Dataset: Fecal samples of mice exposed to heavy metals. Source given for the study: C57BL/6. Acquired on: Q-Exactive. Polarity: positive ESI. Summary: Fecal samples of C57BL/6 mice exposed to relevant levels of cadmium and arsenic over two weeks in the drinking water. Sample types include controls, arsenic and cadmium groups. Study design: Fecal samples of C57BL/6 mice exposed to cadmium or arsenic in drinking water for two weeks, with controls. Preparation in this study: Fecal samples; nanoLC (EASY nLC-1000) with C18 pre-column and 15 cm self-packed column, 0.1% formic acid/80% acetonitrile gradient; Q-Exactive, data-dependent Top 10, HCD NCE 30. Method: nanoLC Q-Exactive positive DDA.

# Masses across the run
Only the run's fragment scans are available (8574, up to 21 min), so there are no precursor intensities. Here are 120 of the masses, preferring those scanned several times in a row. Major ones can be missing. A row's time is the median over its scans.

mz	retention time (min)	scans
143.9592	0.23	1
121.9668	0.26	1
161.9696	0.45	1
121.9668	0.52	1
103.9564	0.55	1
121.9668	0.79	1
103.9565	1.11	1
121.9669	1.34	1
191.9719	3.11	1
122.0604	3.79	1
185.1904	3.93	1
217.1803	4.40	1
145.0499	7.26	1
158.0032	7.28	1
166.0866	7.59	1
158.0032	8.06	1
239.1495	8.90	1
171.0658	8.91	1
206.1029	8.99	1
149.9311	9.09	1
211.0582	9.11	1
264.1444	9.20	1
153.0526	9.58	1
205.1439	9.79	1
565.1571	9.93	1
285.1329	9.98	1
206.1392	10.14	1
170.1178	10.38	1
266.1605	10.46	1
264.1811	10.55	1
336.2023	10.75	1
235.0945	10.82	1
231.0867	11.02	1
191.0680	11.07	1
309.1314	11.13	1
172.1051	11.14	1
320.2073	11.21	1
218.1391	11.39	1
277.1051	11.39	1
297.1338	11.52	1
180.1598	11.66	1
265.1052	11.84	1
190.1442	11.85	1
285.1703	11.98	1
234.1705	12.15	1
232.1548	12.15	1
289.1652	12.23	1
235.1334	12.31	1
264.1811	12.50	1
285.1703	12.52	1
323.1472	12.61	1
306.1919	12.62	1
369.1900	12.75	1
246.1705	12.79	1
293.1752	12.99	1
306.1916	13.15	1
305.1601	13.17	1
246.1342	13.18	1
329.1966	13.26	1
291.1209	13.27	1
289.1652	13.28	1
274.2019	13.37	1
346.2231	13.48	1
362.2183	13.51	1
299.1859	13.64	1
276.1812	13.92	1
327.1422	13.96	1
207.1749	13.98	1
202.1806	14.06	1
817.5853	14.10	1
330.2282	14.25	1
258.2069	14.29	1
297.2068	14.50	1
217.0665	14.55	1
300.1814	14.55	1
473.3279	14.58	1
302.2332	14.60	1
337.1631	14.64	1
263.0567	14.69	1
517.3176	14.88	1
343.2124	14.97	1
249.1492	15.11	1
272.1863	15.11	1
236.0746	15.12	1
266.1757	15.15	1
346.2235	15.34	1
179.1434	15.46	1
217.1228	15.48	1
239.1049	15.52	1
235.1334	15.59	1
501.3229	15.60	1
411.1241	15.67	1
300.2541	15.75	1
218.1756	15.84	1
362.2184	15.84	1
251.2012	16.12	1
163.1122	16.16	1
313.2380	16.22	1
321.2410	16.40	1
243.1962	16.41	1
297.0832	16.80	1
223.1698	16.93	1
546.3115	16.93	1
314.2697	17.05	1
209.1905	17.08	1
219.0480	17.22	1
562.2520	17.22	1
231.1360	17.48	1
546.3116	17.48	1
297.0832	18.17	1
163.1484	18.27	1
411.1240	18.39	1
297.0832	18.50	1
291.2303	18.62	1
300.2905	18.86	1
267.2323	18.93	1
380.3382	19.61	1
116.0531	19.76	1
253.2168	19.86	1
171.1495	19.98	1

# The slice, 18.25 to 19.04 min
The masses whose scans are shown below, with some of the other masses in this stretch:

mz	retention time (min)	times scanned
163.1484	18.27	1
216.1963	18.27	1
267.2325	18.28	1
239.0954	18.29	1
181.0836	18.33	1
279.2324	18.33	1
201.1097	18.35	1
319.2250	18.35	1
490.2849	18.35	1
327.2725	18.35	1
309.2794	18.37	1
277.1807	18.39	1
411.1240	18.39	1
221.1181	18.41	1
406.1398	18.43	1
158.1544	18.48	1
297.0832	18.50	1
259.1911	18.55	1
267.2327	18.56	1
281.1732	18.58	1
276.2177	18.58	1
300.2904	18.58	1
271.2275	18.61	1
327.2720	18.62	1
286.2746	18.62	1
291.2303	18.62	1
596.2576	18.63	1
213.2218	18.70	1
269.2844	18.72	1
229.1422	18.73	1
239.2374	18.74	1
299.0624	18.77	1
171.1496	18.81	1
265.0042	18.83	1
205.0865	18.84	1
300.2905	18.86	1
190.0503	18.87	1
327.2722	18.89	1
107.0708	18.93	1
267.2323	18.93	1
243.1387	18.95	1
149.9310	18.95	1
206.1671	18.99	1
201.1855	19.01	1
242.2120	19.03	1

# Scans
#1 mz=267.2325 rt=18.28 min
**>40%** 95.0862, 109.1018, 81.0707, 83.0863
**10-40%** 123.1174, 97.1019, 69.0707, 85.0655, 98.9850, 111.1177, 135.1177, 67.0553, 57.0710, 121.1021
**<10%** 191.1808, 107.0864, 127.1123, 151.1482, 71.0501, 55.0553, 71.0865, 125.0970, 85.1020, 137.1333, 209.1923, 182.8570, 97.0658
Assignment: C17H31O2+; most likely C17H30O2 as [M+H]+. No structure assigned.
Annotated peaks:
m/z 55.0553 C4H7+
m/z 57.0710 C4H9+
m/z 67.0553 C5H7+
m/z 69.0707 C5H9+
m/z 71.0501 C4H7O+
m/z 71.0865 C5H11+
m/z 81.0707 C6H9+
m/z 83.0863 C6H11+
m/z 85.0655 C5H9O+
m/z 85.1020 C6H13+
m/z 95.0862 C7H11+
m/z 97.1019 C7H13+
m/z 107.0864 C8H11+
m/z 109.1018 C8H13+
m/z 111.1177 C8H15+
m/z 121.1021 C9H13+
m/z 123.1174 C9H15+
m/z 125.0970 C8H13O+
m/z 127.1123 C8H15O+
m/z 135.1177 C10H15+
m/z 137.1333 C10H17+
m/z 151.1482 C11H19+
m/z 191.1808 C14H23+
m/z 209.1923 C14H25O+

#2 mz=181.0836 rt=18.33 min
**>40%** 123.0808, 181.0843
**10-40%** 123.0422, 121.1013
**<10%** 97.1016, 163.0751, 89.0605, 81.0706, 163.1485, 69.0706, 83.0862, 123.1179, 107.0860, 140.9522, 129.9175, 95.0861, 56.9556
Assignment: By mass alone: 97.1016 C7H13+, 89.0605 C4H9O2+, 83.0862 C6H11+, 81.0706 C6H9+, 69.0706 C5H9+. No confident formula. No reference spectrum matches.

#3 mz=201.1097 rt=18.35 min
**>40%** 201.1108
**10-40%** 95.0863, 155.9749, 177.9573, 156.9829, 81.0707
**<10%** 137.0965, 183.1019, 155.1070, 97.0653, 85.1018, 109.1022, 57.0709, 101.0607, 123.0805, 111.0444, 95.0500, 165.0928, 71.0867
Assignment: By mass alone: 85.1018 C6H13+, 71.0867 C5H11+, 57.0709 C4H9+. No confident formula. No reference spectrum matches.

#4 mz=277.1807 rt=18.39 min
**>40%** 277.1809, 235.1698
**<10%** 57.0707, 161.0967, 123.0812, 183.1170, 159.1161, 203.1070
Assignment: Ion formula C17H25O3+; adduct and structure open.
Annotated peaks:
m/z 57.0707 C4H9+
m/z 123.0812 C8H11O+
m/z 161.0967 C11H13O+
m/z 183.1170 C14H15+
m/z 235.1698 C15H23O2+
m/z 277.1809 precursor

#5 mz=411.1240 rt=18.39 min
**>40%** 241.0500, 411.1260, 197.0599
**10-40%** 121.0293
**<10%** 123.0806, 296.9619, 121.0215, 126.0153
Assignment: Formula candidates: C26H19O5+ 0.72. Under C26H19O5+: assigned product ions: 241.0500 C14H9O4+, 197.0599 C13H9O2+, 121.0293 C7H5O2+. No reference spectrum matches.

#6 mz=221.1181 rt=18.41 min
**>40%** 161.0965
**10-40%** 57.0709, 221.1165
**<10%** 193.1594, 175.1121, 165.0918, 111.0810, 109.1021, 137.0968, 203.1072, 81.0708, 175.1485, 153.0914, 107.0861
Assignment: Ion formula C13H17O3+; adduct and structure open.
Annotated peaks:
m/z 57.0709 C4H9+
m/z 111.0810 C7H11O+
m/z 161.0965 C11H13O+
m/z 165.0918 C10H13O2+
m/z 175.1121 C12H15O+
m/z 221.1165 precursor

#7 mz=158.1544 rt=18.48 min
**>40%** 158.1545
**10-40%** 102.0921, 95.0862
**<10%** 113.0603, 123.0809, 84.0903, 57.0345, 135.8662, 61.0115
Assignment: C9H20NO+; most likely C9H19NO as [M+H]+. No structure assigned.
Annotated peaks:
m/z 57.0345 C3H5O+
m/z 95.0862 C7H11+
m/z 102.0921 C5H12NO+
m/z 158.1545 precursor

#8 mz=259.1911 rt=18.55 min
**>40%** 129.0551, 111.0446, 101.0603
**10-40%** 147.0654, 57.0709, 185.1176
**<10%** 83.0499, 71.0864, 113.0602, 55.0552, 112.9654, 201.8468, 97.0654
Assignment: Likely Mono(2-ethylhexyl) adipate, CCCCC(CC)COC(=O)CCCCC(=O)O or a close isomer (C14H26O4, [M+H]+). Class: Fatty Acyls.
Chance of each structure for C14H26O4 [M+H]+:
Mono(2-ethylhexyl) adipate, CCCCC(CC)COC(=O)CCCCC(=O)O, p=0.40
Diisobutyl adipate, CC(C)COC(=O)CCCCC(=O)OCC(C)C, p=0.04
other, p=0.56
Annotated peaks:
m/z 57.0709 C4H9+
m/z 83.0499 C5H7O+
m/z 101.0603 C5H9O2+
m/z 111.0446 C6H7O2+
m/z 129.0551 C6H9O3+
m/z 147.0654 C6H11O4+
m/z 185.1176 C10H17O3+

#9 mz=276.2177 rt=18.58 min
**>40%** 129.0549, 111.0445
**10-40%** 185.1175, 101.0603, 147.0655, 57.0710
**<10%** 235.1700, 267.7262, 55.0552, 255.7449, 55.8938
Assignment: Appears at about the same time as scan 8, and the two masses fit one molecule, C14H26O4, as [M+H]+ there and [M+NH4]+ here. The ion is then C14H30NO4+.
Annotated peaks:
m/z 57.0710 C4H9+
m/z 101.0603 C5H9O2+
m/z 111.0445 C6H7O2+
m/z 129.0549 C6H9O3+
m/z 147.0655 C6H11O4+

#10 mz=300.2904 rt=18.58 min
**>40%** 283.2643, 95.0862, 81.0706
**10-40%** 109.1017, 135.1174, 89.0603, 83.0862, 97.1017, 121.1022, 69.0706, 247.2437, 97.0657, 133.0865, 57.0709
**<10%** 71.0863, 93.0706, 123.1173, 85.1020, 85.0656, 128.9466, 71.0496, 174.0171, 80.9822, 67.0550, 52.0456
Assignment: C18H38NO2+; most likely C18H34O2 as [M+NH4]+. No structure assigned.
Annotated peaks:
m/z 57.0709 C4H9+
m/z 67.0550 C5H7+
m/z 69.0706 C5H9+
m/z 71.0496 C4H7O+
m/z 71.0863 C5H11+
m/z 81.0706 C6H9+
m/z 83.0862 C6H11+
m/z 85.0656 C5H9O+
m/z 85.1020 C6H13+
m/z 93.0706 C7H9+
m/z 95.0862 C7H11+
m/z 97.0657 C6H9O+
m/z 97.1017 C7H13+
m/z 109.1017 C8H13+
m/z 121.1022 C9H13+
m/z 123.1173 C9H15+
m/z 135.1174 C10H15+
m/z 247.2437 C18H31+
m/z 283.2643 C18H35O2+

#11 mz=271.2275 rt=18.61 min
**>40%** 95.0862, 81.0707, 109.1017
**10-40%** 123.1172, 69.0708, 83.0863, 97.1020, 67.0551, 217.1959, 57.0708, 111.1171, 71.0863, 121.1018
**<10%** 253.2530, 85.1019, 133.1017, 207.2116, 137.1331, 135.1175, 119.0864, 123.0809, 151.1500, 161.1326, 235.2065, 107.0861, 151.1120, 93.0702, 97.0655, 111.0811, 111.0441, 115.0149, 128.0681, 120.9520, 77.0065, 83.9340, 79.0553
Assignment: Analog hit: 8-hydroxy-8-(3-octyloxiran-2-yl)octanoic acid | CCCCCCCCC1OC1C(O)CCCCCCC(=O)O | [M+H]+ | delta -44.0262 | -C2H4O. Likely C16H30O3, observed as [M+H]+. The link is tentative.
Annotated peaks:
m/z 57.0708 C4H9+
m/z 67.0551 C5H7+
m/z 69.0708 C5H9+
m/z 71.0863 C5H11+
m/z 81.0707 C6H9+
m/z 83.0863 C6H11+
m/z 93.0702 C7H9+
m/z 95.0862 C7H11+
m/z 97.1020 C7H13+
m/z 107.0861 C8H11+
m/z 109.1017 C8H13+
m/z 111.1171 C8H15+
m/z 121.1018 C9H13+
m/z 123.1172 C9H15+
m/z 133.1017 C10H13+
m/z 135.1175 C10H15+
m/z 137.1331 C10H17+
m/z 217.1959 C16H25+
m/z 235.2065 C16H27O+

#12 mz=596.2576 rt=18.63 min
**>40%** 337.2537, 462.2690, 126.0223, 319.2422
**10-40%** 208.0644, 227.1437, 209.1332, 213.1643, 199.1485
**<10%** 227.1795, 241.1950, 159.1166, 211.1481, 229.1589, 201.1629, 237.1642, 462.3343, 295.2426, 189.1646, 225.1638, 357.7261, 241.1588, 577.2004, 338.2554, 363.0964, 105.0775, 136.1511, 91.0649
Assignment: [M+H]+ of C26H45NO10S2; a weak lead is 3-Sulfocholyltaurine, CC(CCC(=O)NCCS(=O)(=O)O)C1CCC2C3C(O)CC4CC(OS(=O)(=O)O)CCC4(C)C3CC(O)C12C or something close to it. Class: Steroids and steroid derivatives.
Chance of each structure for C26H45NO10S2 [M+H]+:
3-Sulfocholyltaurine, CC(CCC(=O)NCCS(=O)(=O)O)C1CCC2C3C(O)CC4CC(OS(=O)(=O)O)CCC4(C)C3CC(O)C12C, p=0.26
CC(CCC(=O)NCCS(=O)(=O)O)C1CCC2C3C(OS(=O)(=O)O)CC4CC(O)CCC4(C)C3CC(O)C12C, p=0.05
CC(CCC(=O)NCCS(=O)(=O)O)C1CCC2C3C(O)CC4CC(O)CCC4(C)C3CC(OS(=O)(=O)O)C12C (in silico), p=0.04
CC(CCC(=O)NCCS(=O)(=O)O)C1CCC2C3C(OS(=O)(=O)O)C(O)C4CC(O)CCC4(C)C3CCC12C, p=0.03
other, p=0.62
Annotated peaks:
m/z 126.0223 C2H8NO3S+
m/z 199.1485 C15H19+
m/z 208.0644 C7H14NO4S+
m/z 209.1332 C16H17+
m/z 213.1643 C16H21+
m/z 227.1437 C16H19O+
m/z 229.1589 C16H21O+
m/z 237.1642 C18H21+
m/z 337.2537 C24H33O+

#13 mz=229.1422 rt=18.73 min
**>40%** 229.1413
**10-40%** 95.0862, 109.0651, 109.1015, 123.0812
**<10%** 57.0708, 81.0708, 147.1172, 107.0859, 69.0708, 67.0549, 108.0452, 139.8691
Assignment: By mass alone: 123.0812 C8H11O+, 109.1015 C8H13+, 107.0859 C8H11+, 95.0862 C7H11+, 67.0549 C5H7+, 57.0708 C4H9+. No confident formula. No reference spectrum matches.

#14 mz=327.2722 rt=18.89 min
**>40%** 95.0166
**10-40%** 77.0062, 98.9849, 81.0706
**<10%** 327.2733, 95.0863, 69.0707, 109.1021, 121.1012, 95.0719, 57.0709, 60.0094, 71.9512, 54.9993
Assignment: By mass alone: 109.1021 C8H13+, 95.0863 C7H11+, 81.0706 C6H9+, 69.0707 C5H9+. No confident formula. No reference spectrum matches.

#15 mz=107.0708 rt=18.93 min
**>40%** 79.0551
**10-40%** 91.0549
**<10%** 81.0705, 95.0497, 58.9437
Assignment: Tentative composition C4H11O3+. Some main peaks are unassigned, so the spectrum may be mixed.

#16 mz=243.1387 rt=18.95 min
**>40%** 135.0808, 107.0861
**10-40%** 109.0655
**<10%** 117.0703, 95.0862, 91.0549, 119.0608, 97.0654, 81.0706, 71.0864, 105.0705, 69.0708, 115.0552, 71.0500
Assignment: C16H19O2+; most likely C16H18O2 as [M+H]+. No structure assigned.
Chance of each structure for C16H18O2 [M+H]+:
1-methyl-3-[2-(3-methylphenoxy)ethoxy]benzene, Cc1cccc(OCCOc2cccc(C)c2)c1, p=0.14
other, p=0.86
Annotated peaks:
m/z 91.0549 C7H7+
m/z 95.0862 C7H11+
m/z 107.0861 C8H11+
m/z 109.0655 C7H9O+
m/z 117.0703 C9H9+
m/z 135.0808 C9H11O+

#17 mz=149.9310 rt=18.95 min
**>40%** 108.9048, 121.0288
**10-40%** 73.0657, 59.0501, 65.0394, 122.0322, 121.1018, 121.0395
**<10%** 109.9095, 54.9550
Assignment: No confident formula. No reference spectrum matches.

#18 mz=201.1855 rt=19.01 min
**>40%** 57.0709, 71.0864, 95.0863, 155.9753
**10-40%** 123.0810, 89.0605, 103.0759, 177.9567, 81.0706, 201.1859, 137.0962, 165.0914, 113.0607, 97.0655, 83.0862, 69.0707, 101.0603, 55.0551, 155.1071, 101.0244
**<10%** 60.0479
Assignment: C12H25O2+; most likely C12H24O2 as [M+H]+. No structure assigned. Class: Fatty Acyls.
Annotated peaks:
m/z 55.0551 C4H7+
m/z 57.0709 C4H9+
m/z 69.0707 C5H9+
m/z 71.0864 C5H11+
m/z 81.0706 C6H9+
m/z 83.0862 C6H11+
m/z 95.0863 C7H11+
m/z 97.0655 C6H9O+
m/z 101.0603 C5H9O2+
m/z 103.0759 C5H11O2+
m/z 201.1859 precursor

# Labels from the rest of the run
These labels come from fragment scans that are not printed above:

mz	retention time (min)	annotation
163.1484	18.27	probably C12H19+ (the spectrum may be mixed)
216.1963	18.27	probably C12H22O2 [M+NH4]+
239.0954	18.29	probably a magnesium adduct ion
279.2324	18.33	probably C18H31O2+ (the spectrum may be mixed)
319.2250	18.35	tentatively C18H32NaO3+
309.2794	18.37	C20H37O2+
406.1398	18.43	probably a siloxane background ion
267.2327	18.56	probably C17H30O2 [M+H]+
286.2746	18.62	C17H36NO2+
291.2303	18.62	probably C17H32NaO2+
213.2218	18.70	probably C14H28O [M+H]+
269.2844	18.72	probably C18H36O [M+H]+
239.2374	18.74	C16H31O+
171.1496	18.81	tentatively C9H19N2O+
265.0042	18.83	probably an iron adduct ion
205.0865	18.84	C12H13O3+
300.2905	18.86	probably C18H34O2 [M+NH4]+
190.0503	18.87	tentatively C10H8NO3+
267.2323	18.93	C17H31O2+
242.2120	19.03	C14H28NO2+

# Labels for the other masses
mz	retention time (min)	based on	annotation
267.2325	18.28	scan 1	probably C17H30O2 [M+H]+
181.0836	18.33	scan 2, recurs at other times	unknown (perhaps background, or a peak's tail)
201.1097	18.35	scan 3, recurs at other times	unknown (perhaps background, or a peak's tail)
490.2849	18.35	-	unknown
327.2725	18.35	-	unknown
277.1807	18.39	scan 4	C17H25O3+
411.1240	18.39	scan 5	unknown
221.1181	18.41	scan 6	C13H17O3+
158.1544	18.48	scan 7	probably C9H19NO [M+H]+
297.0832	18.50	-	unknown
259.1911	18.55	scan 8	likely Mono(2-ethylhexyl) adipate or an isomer, C14H26O4 [M+H]+, usually a lab contaminant
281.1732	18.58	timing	probably [M+Na]+ of the molecule that gives 259.1911 (likely Mono(2-ethylhexyl) adipate or an isomer), usually a lab contaminant
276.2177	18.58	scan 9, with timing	probably [M+NH4]+ of the molecule that gives 259.1911 (likely Mono(2-ethylhexyl) adipate or an isomer), usually a lab contaminant
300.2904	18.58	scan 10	probably C18H34O2 [M+NH4]+
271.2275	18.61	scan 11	probably C16H30O3 [M+H]+
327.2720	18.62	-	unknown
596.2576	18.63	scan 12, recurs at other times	tentatively 3-Sulfocholyltaurine or an isomer, C26H45NO10S2 [M+H]+ (perhaps background, or a peak's tail)
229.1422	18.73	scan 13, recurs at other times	unknown (perhaps background, or a peak's tail)
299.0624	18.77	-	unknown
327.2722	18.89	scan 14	unknown
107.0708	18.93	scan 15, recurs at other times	tentatively C4H11O3+ (the spectrum may be mixed) (perhaps background, or a peak's tail)
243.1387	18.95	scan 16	probably C16H18O2 [M+H]+
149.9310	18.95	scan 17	unknown
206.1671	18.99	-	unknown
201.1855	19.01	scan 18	probably C12H24O2 [M+H]+

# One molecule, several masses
- At 18.55 min, 3 masses probably come from one molecule, likely Mono(2-ethylhexyl) adipate or an isomer (C14H26O4), usually a lab contaminant: 259.1911 [M+H]+, 281.1732 [M+Na]+ and 276.2177 [M+NH4]+.